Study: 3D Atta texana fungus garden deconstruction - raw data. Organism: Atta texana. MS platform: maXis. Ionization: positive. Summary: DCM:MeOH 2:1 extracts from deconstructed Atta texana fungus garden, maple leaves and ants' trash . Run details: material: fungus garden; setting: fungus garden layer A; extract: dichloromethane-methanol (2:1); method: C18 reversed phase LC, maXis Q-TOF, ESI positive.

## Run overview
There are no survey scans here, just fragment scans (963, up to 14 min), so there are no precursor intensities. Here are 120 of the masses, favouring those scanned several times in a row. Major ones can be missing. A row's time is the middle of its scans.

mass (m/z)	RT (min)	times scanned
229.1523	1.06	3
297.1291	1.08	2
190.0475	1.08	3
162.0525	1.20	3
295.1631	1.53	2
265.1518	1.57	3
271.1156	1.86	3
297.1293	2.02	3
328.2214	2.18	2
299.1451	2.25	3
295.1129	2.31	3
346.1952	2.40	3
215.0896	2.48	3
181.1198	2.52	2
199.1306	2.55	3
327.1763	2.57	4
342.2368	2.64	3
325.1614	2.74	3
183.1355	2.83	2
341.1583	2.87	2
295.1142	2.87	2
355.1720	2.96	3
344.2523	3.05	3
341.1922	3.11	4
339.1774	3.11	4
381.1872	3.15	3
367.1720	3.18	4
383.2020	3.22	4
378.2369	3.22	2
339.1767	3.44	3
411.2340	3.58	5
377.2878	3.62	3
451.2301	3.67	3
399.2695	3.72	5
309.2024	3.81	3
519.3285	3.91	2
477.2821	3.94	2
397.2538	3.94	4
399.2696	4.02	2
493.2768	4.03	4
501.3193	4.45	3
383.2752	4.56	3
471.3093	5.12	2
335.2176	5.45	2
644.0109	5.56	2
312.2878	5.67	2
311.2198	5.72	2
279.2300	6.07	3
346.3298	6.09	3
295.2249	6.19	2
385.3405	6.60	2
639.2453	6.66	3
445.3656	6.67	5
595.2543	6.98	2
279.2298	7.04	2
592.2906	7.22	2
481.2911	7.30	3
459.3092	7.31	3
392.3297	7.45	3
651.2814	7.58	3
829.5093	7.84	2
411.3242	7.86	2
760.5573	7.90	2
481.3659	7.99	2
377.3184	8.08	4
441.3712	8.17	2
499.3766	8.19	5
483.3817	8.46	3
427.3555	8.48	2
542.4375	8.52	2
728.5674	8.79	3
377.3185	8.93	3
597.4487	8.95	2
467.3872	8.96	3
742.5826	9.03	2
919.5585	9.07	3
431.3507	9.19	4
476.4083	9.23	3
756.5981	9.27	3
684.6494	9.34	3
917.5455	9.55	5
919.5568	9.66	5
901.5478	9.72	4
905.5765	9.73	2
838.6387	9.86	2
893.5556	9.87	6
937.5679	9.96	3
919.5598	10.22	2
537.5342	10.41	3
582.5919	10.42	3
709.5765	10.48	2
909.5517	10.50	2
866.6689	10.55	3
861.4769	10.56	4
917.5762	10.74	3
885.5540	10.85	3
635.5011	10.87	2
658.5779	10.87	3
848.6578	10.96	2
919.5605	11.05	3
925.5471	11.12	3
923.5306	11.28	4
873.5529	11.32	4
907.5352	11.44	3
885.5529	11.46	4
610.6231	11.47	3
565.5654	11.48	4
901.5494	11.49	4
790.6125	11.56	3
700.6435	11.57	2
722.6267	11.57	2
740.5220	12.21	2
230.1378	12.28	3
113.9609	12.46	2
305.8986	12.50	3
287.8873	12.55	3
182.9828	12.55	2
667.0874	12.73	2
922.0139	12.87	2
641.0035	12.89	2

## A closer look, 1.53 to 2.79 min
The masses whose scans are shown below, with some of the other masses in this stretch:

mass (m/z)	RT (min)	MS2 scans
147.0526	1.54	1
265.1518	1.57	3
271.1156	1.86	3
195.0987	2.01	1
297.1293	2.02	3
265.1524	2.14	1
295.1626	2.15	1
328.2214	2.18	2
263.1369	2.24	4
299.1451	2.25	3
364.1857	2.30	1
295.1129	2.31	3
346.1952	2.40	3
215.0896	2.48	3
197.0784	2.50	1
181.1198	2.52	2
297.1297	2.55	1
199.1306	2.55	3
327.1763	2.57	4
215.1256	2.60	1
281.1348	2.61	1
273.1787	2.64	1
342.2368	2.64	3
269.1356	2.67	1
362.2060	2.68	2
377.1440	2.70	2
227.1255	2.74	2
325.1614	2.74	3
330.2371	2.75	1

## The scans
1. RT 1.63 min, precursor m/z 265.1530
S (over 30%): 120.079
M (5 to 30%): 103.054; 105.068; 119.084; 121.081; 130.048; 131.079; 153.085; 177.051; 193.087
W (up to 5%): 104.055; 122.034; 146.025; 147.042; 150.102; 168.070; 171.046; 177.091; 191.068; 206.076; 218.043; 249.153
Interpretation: [M+H]+ of C14H20N2O3; probably Phenylalanylvaline, CC(C)C(NC(=O)C(N)Cc1ccccc1)C(=O)O or a near isomer. Likely class: Carboxylic acids and derivatives. A better scan would help confirm this.
Peaks:
- 103.054: C8H7+
- 177.091: C11H13O2+ loss of C3H8N2O

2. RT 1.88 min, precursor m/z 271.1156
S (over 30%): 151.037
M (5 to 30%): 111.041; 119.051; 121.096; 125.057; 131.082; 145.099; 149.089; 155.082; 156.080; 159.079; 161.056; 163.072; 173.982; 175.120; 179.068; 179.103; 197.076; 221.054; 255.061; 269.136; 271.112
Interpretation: Formula: undetermined. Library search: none.

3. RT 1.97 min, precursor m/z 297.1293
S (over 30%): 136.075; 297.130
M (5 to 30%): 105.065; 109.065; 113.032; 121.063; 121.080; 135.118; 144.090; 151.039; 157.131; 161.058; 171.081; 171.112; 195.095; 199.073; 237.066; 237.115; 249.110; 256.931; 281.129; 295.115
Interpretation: Tentative composition C13H22NaO6+. A better scan would help confirm this.

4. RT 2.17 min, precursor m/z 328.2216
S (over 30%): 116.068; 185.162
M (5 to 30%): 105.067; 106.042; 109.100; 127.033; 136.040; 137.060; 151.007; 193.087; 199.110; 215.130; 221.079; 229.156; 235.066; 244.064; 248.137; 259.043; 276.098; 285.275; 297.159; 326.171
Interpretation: Tentative composition C16H30N3O4+.

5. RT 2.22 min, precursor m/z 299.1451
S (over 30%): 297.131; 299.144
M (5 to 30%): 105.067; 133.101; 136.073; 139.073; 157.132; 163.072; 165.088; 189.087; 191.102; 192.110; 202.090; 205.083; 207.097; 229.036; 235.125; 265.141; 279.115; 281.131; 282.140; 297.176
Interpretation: Low-mass fragments fit 133.101 C10H13+. Formula: undetermined. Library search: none.

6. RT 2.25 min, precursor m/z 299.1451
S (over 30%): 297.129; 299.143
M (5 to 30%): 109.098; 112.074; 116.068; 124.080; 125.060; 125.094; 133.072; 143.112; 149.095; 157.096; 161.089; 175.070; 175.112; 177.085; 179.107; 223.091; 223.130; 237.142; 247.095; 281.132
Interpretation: Formula: undetermined. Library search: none.

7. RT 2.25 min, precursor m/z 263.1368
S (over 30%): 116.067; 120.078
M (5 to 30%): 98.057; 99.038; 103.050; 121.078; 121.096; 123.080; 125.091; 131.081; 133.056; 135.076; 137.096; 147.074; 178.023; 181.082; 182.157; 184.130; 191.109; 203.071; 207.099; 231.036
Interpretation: Ion C12H20N2NaO3+, likely [M+Na]+ of C12H20N2O3; structure open. A better scan would help confirm this.
Peaks:
- 103.050: C3H7N2O2+
- 120.078: C6H11NNa+
- 123.080: C8H11O+
- 131.081: C5H11N2O2+
- 135.076: C4H11N2O3+
- 137.096: C9H13O+
- 207.099: C10H16NaO3+ loss of C2H4N2

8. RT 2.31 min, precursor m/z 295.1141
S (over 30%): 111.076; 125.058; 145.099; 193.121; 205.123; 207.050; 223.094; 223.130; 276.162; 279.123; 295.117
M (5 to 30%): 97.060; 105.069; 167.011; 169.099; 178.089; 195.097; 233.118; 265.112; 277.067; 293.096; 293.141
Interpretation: Formula: undetermined. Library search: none.

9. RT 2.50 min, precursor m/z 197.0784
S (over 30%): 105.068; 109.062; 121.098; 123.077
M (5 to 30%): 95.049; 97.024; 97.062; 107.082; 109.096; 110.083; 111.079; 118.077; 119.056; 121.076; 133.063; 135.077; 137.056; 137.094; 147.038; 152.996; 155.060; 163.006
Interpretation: Tentative composition C8H14NaO4+.
Ranked candidates for C8H14O4 [M+Na]+:
- diethyl 2-methylpropanedioate, CCOC(=O)C(C)C(=O)OCC 0.14
- not listed 0.86
Peaks:
- 95.049: C6H7O+
- 97.062: C4H10NaO+
- 109.062: C5H10NaO+ loss of C3H4O3
- 111.079: C7H11O+ loss of CH3NaO3
- 133.063: C7H10NaO+ loss of CH2O2 + H2O
- 137.056: C6H10NaO2+ loss of C2H4O2

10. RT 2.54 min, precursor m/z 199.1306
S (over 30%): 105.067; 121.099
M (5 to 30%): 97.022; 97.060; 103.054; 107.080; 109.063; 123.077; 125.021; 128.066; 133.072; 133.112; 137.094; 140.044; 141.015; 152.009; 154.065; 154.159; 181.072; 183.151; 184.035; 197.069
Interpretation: Formula: undetermined. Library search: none.

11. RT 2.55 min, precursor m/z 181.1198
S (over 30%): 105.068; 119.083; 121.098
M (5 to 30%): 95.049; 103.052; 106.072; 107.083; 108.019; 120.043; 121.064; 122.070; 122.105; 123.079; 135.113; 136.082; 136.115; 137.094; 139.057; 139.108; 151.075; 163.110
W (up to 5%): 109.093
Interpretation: Losses from the precursor: C2H4O2 to 121.098. Low-mass fragments fit 135.113 C5H15N2O2+. Ranked ion formulas (unconfirmed): C9H18NaO2+ 0.12. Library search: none.

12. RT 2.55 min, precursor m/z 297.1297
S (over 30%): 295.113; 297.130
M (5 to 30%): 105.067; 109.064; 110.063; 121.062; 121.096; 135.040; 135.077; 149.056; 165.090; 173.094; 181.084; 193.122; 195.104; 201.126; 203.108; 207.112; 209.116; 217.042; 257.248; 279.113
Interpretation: Tentative composition C13H22NaO6+. A better scan would help confirm this.

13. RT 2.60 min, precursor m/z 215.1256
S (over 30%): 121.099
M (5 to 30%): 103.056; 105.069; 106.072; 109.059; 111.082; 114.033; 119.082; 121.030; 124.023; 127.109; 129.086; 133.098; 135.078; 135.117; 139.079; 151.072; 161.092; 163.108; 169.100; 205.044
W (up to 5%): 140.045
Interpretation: Low-mass fragments fit 163.108 C6H15N2O3+, 161.092 C6H13N2O3+. Formula: undetermined. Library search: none.

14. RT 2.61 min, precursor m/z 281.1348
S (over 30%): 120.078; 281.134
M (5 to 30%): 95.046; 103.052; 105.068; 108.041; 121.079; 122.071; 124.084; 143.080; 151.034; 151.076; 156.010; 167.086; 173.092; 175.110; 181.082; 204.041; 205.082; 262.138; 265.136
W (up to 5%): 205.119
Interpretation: Ion C13H22NaO5+, likely [M+Na]+ of C13H22O5; structure open. This ion alone may not settle the call.
Peaks:
- 95.046: C4H8NaO+
- 151.076: C9H11O2+
- 175.110: C10H16NaO+
- 205.082: C10H14NaO3+ loss of C3H8O2
- 205.119: C11H18NaO2+ loss of C2H4O3
- 281.134: C13H22NaO5+ precursor

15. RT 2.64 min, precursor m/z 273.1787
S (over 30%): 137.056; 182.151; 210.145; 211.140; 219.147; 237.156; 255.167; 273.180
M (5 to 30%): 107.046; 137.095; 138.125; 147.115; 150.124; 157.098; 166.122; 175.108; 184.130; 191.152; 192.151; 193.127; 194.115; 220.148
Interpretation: Losses from the precursor: 3 H2O to 219.147. Low-mass fragments fit 150.124 C5H16N3O2+. Formula: undetermined. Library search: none.

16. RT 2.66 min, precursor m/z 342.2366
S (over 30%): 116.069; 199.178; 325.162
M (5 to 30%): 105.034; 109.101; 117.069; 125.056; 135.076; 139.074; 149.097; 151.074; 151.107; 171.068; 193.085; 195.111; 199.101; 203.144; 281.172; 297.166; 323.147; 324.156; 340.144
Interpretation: Tentative composition C17H32N3O4+. A better scan would help confirm this.

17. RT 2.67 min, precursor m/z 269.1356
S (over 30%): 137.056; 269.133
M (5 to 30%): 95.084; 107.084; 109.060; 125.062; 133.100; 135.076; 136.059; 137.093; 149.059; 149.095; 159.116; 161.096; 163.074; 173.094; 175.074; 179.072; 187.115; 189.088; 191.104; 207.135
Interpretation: Losses from the precursor: C5H8O4 to 137.093, C6H10O5 to 107.084. Low-mass fragments fit 159.116 C12H15+. Formula: undetermined. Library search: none.

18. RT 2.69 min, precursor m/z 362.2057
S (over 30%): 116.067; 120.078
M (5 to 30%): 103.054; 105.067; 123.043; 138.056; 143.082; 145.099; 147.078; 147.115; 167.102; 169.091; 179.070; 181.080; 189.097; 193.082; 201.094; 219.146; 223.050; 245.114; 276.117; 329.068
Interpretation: Low-mass fragments fit 138.056 C7H8NO2+, 103.054 C8H7+. Formula: undetermined. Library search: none.

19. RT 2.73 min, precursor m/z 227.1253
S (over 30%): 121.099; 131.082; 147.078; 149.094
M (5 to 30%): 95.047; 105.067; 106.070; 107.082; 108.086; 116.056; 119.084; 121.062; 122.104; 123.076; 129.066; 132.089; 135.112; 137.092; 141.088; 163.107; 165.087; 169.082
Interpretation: Low-mass fragments fit 163.107 C6H15N2O3+, 107.082 C3H11N2O2+. Formula: undetermined. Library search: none.

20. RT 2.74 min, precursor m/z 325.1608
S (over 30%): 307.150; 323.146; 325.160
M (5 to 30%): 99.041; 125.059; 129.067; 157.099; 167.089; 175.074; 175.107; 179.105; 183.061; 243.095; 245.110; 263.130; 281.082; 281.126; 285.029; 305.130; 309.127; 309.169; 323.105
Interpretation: Losses from the precursor: H2O to 307.150. Formula: undetermined. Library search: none.

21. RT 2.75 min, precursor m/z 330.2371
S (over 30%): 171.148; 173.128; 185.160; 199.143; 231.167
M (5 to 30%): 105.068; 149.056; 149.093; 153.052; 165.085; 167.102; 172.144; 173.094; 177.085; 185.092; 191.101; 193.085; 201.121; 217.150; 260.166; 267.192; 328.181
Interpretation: Tentative composition C16H32N3O4+. A better scan would help confirm this.

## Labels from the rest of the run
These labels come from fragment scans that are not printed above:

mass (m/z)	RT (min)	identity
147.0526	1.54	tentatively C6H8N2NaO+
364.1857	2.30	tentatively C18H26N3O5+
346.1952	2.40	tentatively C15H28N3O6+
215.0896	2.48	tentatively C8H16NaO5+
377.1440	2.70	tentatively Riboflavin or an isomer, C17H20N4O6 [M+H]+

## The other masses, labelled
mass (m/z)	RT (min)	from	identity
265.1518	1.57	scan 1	likely Phenylalanylvaline or an isomer, C14H20N2O3 [M+H]+
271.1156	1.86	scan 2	not assigned
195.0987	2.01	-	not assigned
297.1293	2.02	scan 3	tentatively C13H22NaO6+
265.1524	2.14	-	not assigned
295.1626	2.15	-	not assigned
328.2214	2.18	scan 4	tentatively C16H30N3O4+
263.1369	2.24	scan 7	probably C12H20N2O3 [M+Na]+
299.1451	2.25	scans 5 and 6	not assigned
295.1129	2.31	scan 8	not assigned
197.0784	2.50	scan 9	tentatively C8H14NaO4+
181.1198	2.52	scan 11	not assigned
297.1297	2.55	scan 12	tentatively C13H22NaO6+
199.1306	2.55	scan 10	not assigned
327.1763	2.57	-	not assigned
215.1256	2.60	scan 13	not assigned
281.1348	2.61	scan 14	probably C13H22O5 [M+Na]+
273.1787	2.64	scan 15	not assigned
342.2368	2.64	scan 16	tentatively C17H32N3O4+
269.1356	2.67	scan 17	not assigned
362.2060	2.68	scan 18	not assigned
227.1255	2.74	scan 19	not assigned
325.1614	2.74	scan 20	not assigned
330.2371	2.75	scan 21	tentatively C16H32N3O4+